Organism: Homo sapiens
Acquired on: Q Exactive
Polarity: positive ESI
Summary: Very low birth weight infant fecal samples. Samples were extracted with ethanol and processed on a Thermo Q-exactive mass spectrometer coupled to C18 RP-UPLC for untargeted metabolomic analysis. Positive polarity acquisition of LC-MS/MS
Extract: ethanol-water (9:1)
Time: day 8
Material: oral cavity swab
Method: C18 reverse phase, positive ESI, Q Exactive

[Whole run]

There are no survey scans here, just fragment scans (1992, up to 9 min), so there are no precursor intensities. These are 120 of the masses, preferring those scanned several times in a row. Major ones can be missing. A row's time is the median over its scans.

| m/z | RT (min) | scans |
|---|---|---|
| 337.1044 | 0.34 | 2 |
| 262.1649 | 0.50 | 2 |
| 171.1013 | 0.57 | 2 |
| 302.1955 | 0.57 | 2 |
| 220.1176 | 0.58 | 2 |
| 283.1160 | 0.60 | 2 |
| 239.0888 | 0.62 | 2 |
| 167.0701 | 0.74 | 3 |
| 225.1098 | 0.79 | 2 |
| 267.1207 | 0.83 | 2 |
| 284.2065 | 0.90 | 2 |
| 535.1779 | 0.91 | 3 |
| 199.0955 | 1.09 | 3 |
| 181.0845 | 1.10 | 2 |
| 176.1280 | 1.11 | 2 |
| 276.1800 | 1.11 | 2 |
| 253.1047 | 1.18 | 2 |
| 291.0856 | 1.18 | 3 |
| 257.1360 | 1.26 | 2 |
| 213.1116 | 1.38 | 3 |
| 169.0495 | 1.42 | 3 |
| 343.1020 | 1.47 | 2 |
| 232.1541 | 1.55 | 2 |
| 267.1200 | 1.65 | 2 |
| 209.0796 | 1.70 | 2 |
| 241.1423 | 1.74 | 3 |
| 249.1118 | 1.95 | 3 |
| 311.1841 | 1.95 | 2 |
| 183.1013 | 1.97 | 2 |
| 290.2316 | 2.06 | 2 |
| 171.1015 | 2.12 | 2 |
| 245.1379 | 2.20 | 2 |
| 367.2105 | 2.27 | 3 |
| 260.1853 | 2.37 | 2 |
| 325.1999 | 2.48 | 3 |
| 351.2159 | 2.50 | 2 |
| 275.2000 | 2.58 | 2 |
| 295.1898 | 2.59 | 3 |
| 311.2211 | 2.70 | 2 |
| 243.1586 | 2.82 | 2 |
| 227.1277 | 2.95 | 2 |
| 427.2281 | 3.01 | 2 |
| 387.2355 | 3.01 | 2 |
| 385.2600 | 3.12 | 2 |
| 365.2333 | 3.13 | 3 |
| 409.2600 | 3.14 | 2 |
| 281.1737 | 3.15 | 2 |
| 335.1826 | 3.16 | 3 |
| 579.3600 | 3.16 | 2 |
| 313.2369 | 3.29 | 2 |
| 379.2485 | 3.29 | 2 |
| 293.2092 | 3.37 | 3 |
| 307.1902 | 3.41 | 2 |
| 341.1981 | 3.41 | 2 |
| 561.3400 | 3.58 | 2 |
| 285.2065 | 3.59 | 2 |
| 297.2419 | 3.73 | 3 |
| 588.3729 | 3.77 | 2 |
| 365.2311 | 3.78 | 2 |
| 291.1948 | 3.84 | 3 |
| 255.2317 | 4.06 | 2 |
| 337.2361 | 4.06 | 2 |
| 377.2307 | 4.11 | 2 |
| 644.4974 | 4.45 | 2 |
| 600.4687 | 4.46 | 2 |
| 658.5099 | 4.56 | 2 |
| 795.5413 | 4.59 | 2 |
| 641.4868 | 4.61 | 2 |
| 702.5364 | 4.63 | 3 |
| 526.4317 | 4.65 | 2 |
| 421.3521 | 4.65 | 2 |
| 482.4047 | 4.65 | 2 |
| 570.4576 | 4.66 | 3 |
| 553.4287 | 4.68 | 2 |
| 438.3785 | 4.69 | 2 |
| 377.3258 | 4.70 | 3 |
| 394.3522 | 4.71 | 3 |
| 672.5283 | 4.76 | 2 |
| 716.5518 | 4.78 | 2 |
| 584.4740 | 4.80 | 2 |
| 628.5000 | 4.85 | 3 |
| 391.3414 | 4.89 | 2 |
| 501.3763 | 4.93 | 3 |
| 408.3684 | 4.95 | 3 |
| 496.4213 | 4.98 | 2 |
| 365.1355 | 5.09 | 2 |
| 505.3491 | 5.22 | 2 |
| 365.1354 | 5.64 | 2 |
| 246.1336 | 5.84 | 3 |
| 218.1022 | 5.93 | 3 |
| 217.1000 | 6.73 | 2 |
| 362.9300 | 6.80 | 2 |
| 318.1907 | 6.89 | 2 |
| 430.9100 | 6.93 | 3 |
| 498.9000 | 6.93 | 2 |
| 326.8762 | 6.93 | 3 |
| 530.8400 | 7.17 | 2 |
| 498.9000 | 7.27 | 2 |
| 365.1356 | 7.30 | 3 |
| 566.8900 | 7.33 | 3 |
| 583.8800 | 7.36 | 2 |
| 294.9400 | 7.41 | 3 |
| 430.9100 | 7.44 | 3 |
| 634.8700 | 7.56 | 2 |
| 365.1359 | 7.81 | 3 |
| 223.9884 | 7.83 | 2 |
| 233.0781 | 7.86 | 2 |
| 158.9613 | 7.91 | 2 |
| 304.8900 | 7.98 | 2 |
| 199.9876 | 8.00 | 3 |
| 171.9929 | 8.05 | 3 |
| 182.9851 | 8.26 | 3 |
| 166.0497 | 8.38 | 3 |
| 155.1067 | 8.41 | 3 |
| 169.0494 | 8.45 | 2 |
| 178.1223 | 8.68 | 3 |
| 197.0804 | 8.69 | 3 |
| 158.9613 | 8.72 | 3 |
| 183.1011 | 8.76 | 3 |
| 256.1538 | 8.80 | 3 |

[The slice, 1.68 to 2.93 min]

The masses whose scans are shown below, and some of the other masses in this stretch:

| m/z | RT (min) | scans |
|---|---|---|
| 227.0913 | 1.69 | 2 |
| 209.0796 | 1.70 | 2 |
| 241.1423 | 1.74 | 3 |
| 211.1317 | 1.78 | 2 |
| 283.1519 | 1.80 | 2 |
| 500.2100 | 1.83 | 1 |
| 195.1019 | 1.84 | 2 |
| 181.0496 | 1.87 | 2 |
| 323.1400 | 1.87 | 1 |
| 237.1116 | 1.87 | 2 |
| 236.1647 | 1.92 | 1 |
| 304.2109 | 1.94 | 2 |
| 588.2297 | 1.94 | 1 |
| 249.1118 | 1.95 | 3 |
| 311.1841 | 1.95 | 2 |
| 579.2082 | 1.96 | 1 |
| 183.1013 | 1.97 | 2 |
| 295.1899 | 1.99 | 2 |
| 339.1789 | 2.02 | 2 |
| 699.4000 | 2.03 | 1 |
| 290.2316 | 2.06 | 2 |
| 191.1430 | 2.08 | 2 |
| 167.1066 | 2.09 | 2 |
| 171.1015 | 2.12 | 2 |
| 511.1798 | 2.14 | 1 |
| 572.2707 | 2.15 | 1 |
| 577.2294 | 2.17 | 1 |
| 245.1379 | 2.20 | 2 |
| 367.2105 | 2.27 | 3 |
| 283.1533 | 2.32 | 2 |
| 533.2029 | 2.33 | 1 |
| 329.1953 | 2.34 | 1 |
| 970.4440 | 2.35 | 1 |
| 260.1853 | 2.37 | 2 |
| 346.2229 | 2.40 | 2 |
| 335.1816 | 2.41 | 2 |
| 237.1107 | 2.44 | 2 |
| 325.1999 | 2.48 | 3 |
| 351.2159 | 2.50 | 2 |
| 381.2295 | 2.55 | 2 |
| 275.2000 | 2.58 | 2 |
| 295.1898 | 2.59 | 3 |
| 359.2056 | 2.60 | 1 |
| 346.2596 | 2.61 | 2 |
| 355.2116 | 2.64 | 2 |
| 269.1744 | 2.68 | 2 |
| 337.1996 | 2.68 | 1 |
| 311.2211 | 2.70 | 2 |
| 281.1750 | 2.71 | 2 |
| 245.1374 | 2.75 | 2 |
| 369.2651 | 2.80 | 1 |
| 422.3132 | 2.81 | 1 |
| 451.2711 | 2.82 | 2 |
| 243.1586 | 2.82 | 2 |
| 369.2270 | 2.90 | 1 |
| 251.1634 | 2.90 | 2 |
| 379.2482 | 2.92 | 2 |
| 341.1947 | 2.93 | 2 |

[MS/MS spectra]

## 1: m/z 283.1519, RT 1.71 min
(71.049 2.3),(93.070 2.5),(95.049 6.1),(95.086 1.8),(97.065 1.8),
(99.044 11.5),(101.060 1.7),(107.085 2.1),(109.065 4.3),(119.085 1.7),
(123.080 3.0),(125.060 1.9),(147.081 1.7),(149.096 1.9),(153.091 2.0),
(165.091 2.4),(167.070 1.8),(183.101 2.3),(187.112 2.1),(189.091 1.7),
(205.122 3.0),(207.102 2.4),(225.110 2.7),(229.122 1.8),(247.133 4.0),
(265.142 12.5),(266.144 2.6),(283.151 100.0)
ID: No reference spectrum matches. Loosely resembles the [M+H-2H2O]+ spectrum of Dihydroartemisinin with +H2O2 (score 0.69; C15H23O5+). Candidate ion formulas, none certain: C13H24NaO5+, score 0.29. Precursor loses H2O to 265.142. Low-mass fragments fit 119.085 C9H11+, 107.085 C8H11+, 95.086 C7H11+, 93.070 C7H9+, 71.049 C4H7O+.

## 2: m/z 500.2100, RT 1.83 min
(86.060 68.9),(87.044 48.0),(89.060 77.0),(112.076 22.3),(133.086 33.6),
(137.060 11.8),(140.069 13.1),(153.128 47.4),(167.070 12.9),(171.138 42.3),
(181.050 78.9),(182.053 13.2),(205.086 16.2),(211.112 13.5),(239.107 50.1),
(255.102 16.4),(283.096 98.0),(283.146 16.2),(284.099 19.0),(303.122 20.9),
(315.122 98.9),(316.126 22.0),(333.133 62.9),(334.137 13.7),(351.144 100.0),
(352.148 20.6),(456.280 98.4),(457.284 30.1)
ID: Ion formula C23H34NO11+; adduct and structure open.
Peak formulas, by exact mass:
- 87.044 = C4H7O2+
- 89.060 = C4H9O2+
- 137.060 = C8H9O2+
- 153.128 = C10H17O+
- 167.070 = C9H11O3+
- 171.138 = C10H19O2+
- 181.050 = C9H9O4+
- 205.086 = C12H13O3+
- 211.112 = C15H15O+
- 239.107 = C16H15O2+
- 255.102 = C16H15O3+
- 303.122 = C17H19O5+
- 333.133 = C18H21O6+
- 351.144 = C18H23O7+

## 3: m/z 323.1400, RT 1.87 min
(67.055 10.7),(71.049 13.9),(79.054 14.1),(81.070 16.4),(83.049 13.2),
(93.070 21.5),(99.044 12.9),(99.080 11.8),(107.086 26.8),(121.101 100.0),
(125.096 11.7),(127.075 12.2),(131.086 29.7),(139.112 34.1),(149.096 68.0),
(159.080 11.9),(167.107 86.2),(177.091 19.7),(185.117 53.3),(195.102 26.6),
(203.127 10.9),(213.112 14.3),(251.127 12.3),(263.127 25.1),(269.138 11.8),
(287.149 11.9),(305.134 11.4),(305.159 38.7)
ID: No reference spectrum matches. Candidate ion formulas, none certain: C17H24O4P+, score 0.09. Low-mass fragments fit 131.086 C10H11+, 107.086 C8H11+, 93.070 C7H9+, 81.070 C6H9+, 79.054 C6H7+, 71.049 C4H7O+, 67.055 C5H7+.

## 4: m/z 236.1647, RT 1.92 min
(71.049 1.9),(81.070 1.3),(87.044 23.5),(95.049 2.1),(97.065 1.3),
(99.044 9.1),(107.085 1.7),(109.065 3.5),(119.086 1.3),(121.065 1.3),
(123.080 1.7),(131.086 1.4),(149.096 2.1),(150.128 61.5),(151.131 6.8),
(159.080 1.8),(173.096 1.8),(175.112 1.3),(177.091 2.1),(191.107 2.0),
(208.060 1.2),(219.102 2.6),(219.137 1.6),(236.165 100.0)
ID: Ion formula C14H22NO2+; adduct and structure open.
Peak formulas, by exact mass:
- 87.044 = C4H7O2+
- 99.044 = C5H7O2+
- 109.065 = C7H9O+
- 150.128 = C10H16N+ (loss of C4H6O2)
- 236.165 = precursor

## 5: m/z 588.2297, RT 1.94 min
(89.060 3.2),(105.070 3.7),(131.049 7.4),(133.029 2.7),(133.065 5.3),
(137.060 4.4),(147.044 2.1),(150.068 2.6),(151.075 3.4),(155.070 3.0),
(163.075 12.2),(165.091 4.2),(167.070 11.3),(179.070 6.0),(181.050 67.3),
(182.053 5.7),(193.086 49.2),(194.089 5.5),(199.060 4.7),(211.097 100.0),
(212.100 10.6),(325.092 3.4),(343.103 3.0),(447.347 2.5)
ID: C26H38NO14+; most likely C26H34O14 as [M+NH4]+. No structure assigned.
Peak formulas, by exact mass:
- 131.049 = C9H7O+
- 133.065 = C9H9O+
- 137.060 = C8H9O2+
- 163.075 = C10H11O2+
- 165.091 = C10H13O2+
- 167.070 = C9H11O3+
- 179.070 = C10H11O3+
- 181.050 = C9H9O4+
- 193.086 = C11H13O3+
- 199.060 = C9H11O5+
- 211.097 = C11H15O4+

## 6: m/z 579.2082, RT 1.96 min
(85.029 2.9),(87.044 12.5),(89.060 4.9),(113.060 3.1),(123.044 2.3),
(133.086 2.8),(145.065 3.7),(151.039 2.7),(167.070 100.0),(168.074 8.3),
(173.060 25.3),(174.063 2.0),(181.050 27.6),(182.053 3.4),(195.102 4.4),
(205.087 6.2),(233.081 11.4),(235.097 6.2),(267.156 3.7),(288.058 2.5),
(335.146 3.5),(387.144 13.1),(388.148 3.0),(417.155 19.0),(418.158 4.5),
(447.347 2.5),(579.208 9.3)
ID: Ion formula C28H35O13+; adduct and structure open. Likely class: Lignan glycosides.
Peak formulas, by exact mass:
- 87.044 = C4H7O2+
- 89.060 = C4H9O2+
- 167.070 = C9H11O3+
- 173.060 = C11H9O2+
- 181.050 = C9H9O4+
- 195.102 = C11H15O3+
- 205.087 = C12H13O3+
- 233.081 = C13H13O4+
- 235.097 = C13H15O4+
- 387.144 = C21H23O7+
- 417.155 = C22H25O8+
- 579.208 = precursor
Possible structures for C28H36O14 [M+H-H2O]+ (probability):
- 0.15 COc1cc(C2OCC3(OC4OC(CO)C(O)C(O)C4O)C(c4cc(OC)c(O)c(OC)c4)OCC23)cc(OC)c1O
- 0.85 other

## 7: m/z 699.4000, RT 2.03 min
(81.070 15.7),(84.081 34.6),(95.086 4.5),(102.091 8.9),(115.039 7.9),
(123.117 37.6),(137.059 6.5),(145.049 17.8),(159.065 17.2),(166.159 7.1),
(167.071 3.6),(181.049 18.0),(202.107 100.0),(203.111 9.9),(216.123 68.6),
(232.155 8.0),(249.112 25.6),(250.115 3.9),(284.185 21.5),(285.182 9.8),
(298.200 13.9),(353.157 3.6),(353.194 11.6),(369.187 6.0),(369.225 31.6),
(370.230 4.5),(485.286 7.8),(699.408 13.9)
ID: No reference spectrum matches. No formula scored well. Low-mass fragments fit 166.159 C11H20N+, 123.117 C9H15+, 115.039 C5H7O3+, 84.081 C5H10N+, 81.070 C6H9+. Possible markers: 84.081 (lysine or pipecolate immonium).

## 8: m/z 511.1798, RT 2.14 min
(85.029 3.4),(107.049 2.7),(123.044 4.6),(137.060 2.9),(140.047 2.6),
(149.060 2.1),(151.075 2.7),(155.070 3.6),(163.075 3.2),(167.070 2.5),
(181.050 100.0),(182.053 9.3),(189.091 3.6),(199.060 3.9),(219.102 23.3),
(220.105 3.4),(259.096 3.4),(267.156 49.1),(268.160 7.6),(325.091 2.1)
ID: Ion formula C24H31O12+; adduct and structure open. Likely class: Tannins.
Peak formulas, by exact mass:
- 123.044 = C7H7O2+
- 181.050 = C9H9O4+
- 219.102 = C13H15O3+

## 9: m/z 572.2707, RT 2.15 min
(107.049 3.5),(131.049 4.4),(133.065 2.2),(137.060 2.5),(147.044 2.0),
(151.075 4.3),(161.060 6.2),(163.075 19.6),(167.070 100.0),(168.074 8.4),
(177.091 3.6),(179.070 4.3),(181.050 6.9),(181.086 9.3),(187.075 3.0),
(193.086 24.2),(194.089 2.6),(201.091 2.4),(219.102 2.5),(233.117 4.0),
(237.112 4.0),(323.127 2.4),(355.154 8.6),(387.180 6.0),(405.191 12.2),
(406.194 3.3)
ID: [M+NH4]+ of C27H38O12; a weak lead is Ssioriside, COc1cc(CC(CO)C(COC2OCC(O)C(O)C2O)Cc2cc(OC)c(O)c(OC)c2)cc(OC)c1O or something close to it. Likely class: Lignan glycosides.
Peak formulas, by exact mass:
- 131.049 = C9H7O+
- 151.075 = C9H11O2+
- 161.060 = C10H9O2+
- 163.075 = C10H11O2+
- 167.070 = C9H11O3+
- 179.070 = C10H11O3+
- 181.050 = C9H9O4+
- 181.086 = C10H13O3+
- 193.086 = C11H13O3+
- 405.191 = C22H29O7+

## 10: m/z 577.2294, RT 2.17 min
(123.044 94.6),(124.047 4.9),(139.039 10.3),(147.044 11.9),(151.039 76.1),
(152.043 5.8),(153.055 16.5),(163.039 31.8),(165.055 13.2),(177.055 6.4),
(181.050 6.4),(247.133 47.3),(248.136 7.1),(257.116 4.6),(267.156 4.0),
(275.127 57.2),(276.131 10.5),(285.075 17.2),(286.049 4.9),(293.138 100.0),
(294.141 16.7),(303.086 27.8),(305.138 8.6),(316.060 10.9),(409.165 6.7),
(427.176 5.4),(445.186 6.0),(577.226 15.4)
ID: Elutes with scan 9, and the two masses fit one molecule, C27H38O12, as [M+NH4]+ there and [M+Na]+ here. Without that clue: Ion formula C29H37O12+; adduct and structure open.
Peak formulas, by exact mass:
- 123.044 = C7H7O2+
- 139.039 = C7H7O3+
- 147.044 = C9H7O2+
- 151.039 = C8H7O3+
- 153.055 = C8H9O3+
- 163.039 = C9H7O3+
- 165.055 = C9H9O3+
- 177.055 = C10H9O3+
- 181.050 = C9H9O4+
- 247.133 = C15H19O3+
- 257.116 = C16H17O3+
- 275.127 = C16H19O4+
- 285.075 = C16H13O5+
- 293.138 = C16H21O5+
- 303.086 = C16H15O6+
- 305.138 = C17H21O5+
- 409.165 = C24H25O6+
- 427.176 = C24H27O7+
- 445.186 = C24H29O8+
- 577.226 = precursor

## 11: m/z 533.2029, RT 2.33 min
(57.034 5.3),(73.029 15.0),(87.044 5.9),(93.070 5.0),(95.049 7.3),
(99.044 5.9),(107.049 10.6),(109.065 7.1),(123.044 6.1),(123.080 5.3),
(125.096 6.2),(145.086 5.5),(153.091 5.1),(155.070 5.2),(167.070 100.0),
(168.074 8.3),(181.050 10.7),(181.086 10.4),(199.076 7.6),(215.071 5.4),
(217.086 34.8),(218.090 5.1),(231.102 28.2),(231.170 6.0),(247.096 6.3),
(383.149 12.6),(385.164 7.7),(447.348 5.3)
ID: Ion formula C27H33O11+; adduct and structure open.
Peak formulas, by exact mass:
- 57.034 = C3H5O+
- 73.029 = C3H5O2+
- 87.044 = C4H7O2+
- 93.070 = C7H9+
- 95.049 = C6H7O+
- 99.044 = C5H7O2+
- 107.049 = C7H7O+
- 109.065 = C7H9O+
- 123.044 = C7H7O2+
- 145.086 = C7H13O3+
- 153.091 = C9H13O2+
- 155.070 = C8H11O3+
- 167.070 = C9H11O3+
- 181.050 = C9H9O4+
- 181.086 = C10H13O3+
- 199.076 = C13H11O2+
- 215.071 = C13H11O3+
- 217.086 = C13H13O3+
- 231.102 = C14H15O3+
- 247.096 = C14H15O4+
- 383.149 = C22H23O6+
- 385.164 = C22H25O6+

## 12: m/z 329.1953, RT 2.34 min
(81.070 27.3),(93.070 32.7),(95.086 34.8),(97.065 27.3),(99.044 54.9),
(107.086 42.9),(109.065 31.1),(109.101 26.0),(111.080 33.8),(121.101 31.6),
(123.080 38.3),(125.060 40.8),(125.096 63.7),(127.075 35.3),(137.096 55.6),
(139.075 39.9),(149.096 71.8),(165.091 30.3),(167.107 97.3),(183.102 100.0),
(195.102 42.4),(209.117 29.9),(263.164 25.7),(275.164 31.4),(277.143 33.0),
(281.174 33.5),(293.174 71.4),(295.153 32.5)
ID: Ion formula C17H29O6+; adduct and structure open.
Peak formulas, by exact mass:
- 81.070 = C6H9+
- 93.070 = C7H9+
- 95.086 = C7H11+
- 97.065 = C6H9O+
- 99.044 = C5H7O2+
- 107.086 = C8H11+
- 109.065 = C7H9O+
- 109.101 = C8H13+
- 111.080 = C7H11O+
- 125.060 = C7H9O2+
- 127.075 = C7H11O2+
- 137.096 = C9H13O+
- 139.075 = C8H11O2+
- 165.091 = C10H13O2+
- 167.107 = C10H15O2+
- 183.102 = C10H15O3+
- 195.102 = C11H15O3+
- 209.117 = C12H17O3+
- 263.164 = C16H23O3+
- 275.164 = C17H23O3+ (loss of 3 H2O)
- 277.143 = C16H21O4+
- 281.174 = C16H25O4+ (loss of CH4O2)
- 293.174 = C17H25O4+ (loss of 2 H2O)
- 295.153 = C16H23O5+

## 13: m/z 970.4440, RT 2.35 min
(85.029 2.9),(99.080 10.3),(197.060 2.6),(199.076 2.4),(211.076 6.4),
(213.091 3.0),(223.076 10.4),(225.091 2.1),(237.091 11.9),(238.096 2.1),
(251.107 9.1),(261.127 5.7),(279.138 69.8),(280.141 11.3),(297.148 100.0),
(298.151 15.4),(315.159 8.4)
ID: C50H68NO18+; most likely C25H32O9 as [2M+NH4]+. No structure assigned. This ion alone may not settle the call.
Peak formulas, by exact mass:
- 99.080 = C6H11O+
- 211.076 = C14H11O2+
- 223.076 = C15H11O2+
- 237.091 = C16H13O2+
- 251.107 = C17H15O2+
- 261.127 = C19H17O+
- 279.138 = C19H19O2+
- 297.148 = C19H21O3+
- 315.159 = C19H23O4+

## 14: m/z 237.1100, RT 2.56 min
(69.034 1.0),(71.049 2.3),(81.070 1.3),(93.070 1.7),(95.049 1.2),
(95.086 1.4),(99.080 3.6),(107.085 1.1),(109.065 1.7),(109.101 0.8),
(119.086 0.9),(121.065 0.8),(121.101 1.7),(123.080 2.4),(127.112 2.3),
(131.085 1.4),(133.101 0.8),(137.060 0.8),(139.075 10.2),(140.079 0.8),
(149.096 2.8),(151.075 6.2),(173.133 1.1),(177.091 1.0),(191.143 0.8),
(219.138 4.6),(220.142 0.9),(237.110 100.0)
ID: Ion formula C11H18NaO4+; adduct and structure open. This ion alone may not settle the call.
Peak formulas, by exact mass:
- 69.034 = C4H5O+
- 71.049 = C4H7O+
- 81.070 = C6H9+
- 93.070 = C7H9+
- 95.049 = C6H7O+
- 95.086 = C7H11+
- 99.080 = C6H11O+
- 107.085 = C8H11+
- 109.065 = C7H9O+
- 109.101 = C8H13+
- 119.086 = C9H11+
- 121.065 = C8H9O+
- 127.112 = C8H15O+
- 131.085 = C10H11+
- 137.060 = C8H9O2+
- 139.075 = C8H11O2+ (loss of C3H7NaO2)
- 151.075 = C9H11O2+
- 177.091 = C11H13O2+
- 237.110 = precursor

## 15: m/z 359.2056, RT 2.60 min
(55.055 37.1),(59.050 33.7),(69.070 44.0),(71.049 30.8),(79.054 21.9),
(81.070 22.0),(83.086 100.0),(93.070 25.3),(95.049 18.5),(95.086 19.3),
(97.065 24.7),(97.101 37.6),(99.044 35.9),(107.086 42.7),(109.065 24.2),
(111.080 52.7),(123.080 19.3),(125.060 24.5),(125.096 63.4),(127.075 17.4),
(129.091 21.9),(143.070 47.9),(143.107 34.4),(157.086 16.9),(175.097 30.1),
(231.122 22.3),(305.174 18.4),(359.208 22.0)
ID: C18H31O7+; most likely C18H30O7 as [M+H]+. No structure assigned.
Peak formulas, by exact mass:
- 55.055 = C4H7+
- 59.050 = C3H7O+
- 69.070 = C5H9+
- 71.049 = C4H7O+
- 79.054 = C6H7+
- 81.070 = C6H9+
- 83.086 = C6H11+
- 93.070 = C7H9+
- 95.049 = C6H7O+
- 95.086 = C7H11+
- 97.065 = C6H9O+
- 97.101 = C7H13+
- 99.044 = C5H7O2+
- 107.086 = C8H11+
- 109.065 = C7H9O+
- 111.080 = C7H11O+
- 125.060 = C7H9O2+
- 127.075 = C7H11O2+
- 129.091 = C7H13O2+
- 143.070 = C7H11O3+
- 143.107 = C8H15O2+
- 157.086 = C8H13O3+
- 175.097 = C8H15O4+
- 231.122 = C11H19O5+
- 305.174 = C18H25O4+ (loss of 3 H2O)
- 359.208 = precursor

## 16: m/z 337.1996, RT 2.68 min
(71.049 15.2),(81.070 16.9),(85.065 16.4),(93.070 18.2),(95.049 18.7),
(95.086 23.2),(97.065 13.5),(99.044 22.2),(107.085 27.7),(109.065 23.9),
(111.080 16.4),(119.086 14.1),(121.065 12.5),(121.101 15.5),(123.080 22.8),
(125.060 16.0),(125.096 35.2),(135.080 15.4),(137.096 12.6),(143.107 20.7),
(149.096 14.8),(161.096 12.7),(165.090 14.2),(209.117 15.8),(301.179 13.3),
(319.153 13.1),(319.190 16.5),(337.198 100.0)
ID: Ion formula probably C19H29O5+. This ion alone may not settle the call.
Peak formulas, by exact mass:
- 71.049 = C4H7O+
- 81.070 = C6H9+
- 85.065 = C5H9O+
- 93.070 = C7H9+
- 95.049 = C6H7O+
- 95.086 = C7H11+
- 97.065 = C6H9O+
- 99.044 = C5H7O2+
- 107.085 = C8H11+
- 109.065 = C7H9O+
- 111.080 = C7H11O+
- 119.086 = C9H11+
- 121.065 = C8H9O+
- 125.060 = C7H9O2+
- 137.096 = C9H13O+
- 143.107 = C8H15O2+
- 161.096 = C11H13O+
- 165.090 = C10H13O2+
- 209.117 = C12H17O3+
- 301.179 = C19H25O3+ (loss of 2 H2O)
- 319.190 = C19H27O4+ (loss of H2O)
- 337.198 = precursor

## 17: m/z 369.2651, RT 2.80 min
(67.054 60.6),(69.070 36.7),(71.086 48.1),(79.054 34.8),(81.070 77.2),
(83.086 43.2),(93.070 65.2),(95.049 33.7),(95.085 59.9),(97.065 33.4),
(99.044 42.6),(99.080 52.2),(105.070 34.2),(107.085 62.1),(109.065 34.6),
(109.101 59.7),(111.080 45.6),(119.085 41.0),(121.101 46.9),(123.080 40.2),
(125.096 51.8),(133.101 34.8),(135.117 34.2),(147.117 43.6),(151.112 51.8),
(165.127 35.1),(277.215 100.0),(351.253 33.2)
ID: Ion formula probably C21H37O5+.
Peak formulas, by exact mass:
- 67.054 = C5H7+
- 69.070 = C5H9+
- 71.086 = C5H11+
- 79.054 = C6H7+
- 81.070 = C6H9+
- 83.086 = C6H11+
- 93.070 = C7H9+
- 95.049 = C6H7O+
- 95.085 = C7H11+
- 97.065 = C6H9O+
- 99.044 = C5H7O2+
- 99.080 = C6H11O+
- 105.070 = C8H9+
- 107.085 = C8H11+
- 109.065 = C7H9O+
- 109.101 = C8H13+
- 111.080 = C7H11O+
- 119.085 = C9H11+
- 135.117 = C10H15+
- 147.117 = C11H15+
- 151.112 = C10H15O+
- 165.127 = C11H17O+
- 277.215 = C18H29O2+ (loss of C3H8O3)
- 351.253 = C21H35O4+ (loss of H2O)

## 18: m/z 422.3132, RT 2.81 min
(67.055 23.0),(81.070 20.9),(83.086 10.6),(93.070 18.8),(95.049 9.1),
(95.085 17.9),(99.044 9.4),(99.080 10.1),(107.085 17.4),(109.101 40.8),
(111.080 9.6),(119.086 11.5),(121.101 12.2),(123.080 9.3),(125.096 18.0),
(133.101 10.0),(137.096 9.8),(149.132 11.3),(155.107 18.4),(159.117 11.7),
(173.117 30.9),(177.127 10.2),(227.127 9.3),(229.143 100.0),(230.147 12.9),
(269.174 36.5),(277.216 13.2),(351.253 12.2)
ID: Probably MG 18:1;O3, C21H40O7, as [M+NH4]+.
Peak formulas, by exact mass:
- 67.055 = C5H7+
- 81.070 = C6H9+
- 83.086 = C6H11+
- 93.070 = C7H9+
- 95.049 = C6H7O+
- 95.085 = C7H11+
- 99.044 = C5H7O2+
- 99.080 = C6H11O+
- 107.085 = C8H11+
- 109.101 = C8H13+
- 111.080 = C7H11O+
- 119.086 = C9H11+
- 137.096 = C9H13O+
- 149.132 = C11H17+
- 155.107 = C9H15O2+
- 159.117 = C12H15+
- 173.117 = C9H17O3+
- 177.127 = C12H17O+
- 227.127 = C12H19O4+
- 229.143 = C12H21O4+
- 277.216 = C18H29O2+
- 351.253 = C21H35O4+

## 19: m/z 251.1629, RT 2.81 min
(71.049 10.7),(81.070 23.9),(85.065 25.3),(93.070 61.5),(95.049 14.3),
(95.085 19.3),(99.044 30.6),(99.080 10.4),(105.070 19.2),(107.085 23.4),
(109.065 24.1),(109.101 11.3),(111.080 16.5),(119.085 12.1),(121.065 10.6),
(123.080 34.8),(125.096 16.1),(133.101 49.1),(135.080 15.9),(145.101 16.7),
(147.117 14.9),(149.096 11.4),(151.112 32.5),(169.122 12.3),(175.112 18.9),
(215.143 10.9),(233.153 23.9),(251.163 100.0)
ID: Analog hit: 1-methyl-4-(6-methylhept-5-en-2-yl)-2,3-dioxabicyclo[2.2.2]oct-5-ene | CC(C)=CCCC(C)C12C=CC(C)(CC1)OO2 | [M+H]+ | delta +13.9793 | +O -H2. (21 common, 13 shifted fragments) Likely C15H22O3, observed as [M+H]+. The link is tentative.
Peak formulas, by exact mass:
- 71.049 = C4H7O+
- 81.070 = C6H9+
- 85.065 = C5H9O+
- 93.070 = C7H9+
- 95.049 = C6H7O+
- 95.085 = C7H11+
- 99.044 = C5H7O2+
- 105.070 = C8H9+
- 107.085 = C8H11+
- 109.065 = C7H9O+
- 109.101 = C8H13+
- 111.080 = C7H11O+
- 119.085 = C9H11+
- 121.065 = C8H9O+
- 145.101 = C11H13+
- 147.117 = C11H15+
- 151.112 = C10H15O+
- 175.112 = C12H15O+ (loss of C3H8O2)
- 215.143 = C15H19O+ (loss of 2 H2O)
- 233.153 = C15H21O2+ (loss of H2O)
- 251.163 = precursor

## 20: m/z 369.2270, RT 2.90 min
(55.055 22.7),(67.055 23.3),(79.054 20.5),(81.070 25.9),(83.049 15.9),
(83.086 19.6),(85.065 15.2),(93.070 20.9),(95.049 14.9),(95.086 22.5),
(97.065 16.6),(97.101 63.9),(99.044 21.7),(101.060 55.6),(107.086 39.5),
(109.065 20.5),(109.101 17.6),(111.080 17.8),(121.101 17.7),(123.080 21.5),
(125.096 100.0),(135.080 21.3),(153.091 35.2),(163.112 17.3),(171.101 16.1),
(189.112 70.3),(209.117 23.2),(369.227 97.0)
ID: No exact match. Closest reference: 2-[5-[2-[2-[5-(2-oxopropyl)oxolan-2-yl]propanoyloxy]butyl]oxolan-2-yl]propanoic acid, CCC(CC1CCC(C(C)C(=O)O)O1)OC(=O)C(C)C1CCC(CC(C)=O)O1 ([M+H-H2O]+ 381.2272), shifted by -12.0000 (-C). (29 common, 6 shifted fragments) Ion formula C20H33O6+. The link is tentative.
Peak formulas, by exact mass:
- 55.055 = C4H7+
- 67.055 = C5H7+
- 79.054 = C6H7+
- 81.070 = C6H9+
- 83.049 = C5H7O+
- 83.086 = C6H11+
- 85.065 = C5H9O+
- 93.070 = C7H9+
- 95.049 = C6H7O+
- 95.086 = C7H11+
- 97.065 = C6H9O+
- 97.101 = C7H13+
- 99.044 = C5H7O2+
- 101.060 = C5H9O2+
- 107.086 = C8H11+
- 109.065 = C7H9O+
- 109.101 = C8H13+
- 111.080 = C7H11O+
- 153.091 = C9H13O2+
- 163.112 = C11H15O+
- 171.101 = C9H15O3+
- 189.112 = C9H17O4+
- 369.227 = precursor

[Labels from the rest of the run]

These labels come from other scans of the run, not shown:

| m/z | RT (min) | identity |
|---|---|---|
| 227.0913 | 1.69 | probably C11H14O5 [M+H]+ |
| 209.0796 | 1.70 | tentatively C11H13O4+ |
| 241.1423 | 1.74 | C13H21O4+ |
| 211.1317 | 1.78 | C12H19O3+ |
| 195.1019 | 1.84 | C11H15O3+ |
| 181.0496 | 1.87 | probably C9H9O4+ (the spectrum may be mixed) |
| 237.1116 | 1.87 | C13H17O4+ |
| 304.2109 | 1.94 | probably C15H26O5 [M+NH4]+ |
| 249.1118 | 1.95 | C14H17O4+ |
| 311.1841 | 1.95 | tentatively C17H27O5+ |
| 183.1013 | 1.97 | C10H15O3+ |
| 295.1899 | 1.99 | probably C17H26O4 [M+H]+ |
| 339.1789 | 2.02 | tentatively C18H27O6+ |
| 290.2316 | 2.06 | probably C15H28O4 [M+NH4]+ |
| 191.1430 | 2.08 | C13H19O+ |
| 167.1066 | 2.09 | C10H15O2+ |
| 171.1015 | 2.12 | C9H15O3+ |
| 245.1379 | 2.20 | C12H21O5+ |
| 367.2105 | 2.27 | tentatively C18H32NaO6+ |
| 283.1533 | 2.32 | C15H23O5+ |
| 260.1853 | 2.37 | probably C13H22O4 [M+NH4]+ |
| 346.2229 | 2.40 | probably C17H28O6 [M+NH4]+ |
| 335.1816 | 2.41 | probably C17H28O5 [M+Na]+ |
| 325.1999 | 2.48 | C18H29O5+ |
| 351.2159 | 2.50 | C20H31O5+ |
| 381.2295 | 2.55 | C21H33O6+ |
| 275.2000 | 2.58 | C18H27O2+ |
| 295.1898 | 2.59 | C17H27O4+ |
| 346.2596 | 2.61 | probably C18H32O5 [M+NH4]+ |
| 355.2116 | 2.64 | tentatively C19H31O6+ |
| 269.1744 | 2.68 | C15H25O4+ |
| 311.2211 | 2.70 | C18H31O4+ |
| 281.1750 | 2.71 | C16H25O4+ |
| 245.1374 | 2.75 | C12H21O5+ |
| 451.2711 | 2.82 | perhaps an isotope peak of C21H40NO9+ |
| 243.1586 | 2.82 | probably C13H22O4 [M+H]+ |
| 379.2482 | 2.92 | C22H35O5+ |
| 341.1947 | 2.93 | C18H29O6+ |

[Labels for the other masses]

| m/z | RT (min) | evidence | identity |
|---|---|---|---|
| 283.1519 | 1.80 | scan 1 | unknown |
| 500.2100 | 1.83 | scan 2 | C23H34NO11+ |
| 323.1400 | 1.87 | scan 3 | unknown |
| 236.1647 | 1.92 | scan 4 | C14H22NO2+ |
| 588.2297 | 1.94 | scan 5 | probably C26H34O14 [M+NH4]+ |
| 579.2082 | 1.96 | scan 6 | C28H35O13+ |
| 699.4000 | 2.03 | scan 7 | unknown |
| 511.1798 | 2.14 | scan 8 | C24H31O12+ |
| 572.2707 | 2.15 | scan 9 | tentatively Ssioriside or an isomer, C27H38O12 [M+NH4]+ |
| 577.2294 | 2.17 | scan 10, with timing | C29H37O12+, though it may just be [M+Na]+ of the molecule that gives 572.2707 (tentatively Ssioriside or an isomer) |
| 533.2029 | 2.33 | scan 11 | C27H33O11+ |
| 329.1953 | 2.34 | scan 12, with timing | probably [M+H]+ of the molecule that gives 346.2229 (C17H28O6) |
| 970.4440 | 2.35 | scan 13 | probably C25H32O9 [2M+NH4]+ |
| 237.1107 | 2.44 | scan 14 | probably C11H18NaO4+ |
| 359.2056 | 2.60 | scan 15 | probably C18H30O7 [M+H]+ |
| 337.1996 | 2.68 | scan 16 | tentatively C19H29O5+ |
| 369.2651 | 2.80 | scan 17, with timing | probably [M+H-2H2O]+ of the molecule that gives 422.3132 (likely MG 18:1;O3) |
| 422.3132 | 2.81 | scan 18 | likely MG 18:1;O3, C21H40O7 [M+NH4]+ |
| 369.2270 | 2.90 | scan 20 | C20H33O6+ |
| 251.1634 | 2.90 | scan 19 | probably C15H22O3 [M+H]+ |

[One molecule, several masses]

- At 2.40 min, 2 masses probably come from one molecule, C17H28O6: 346.2229 [M+NH4]+ and 329.1953 [M+H]+.
- At 2.81 min, 2 masses probably come from one molecule, likely MG 18:1;O3 (C21H40O7): 422.3132 [M+NH4]+ and 369.2651 [M+H-2H2O]+.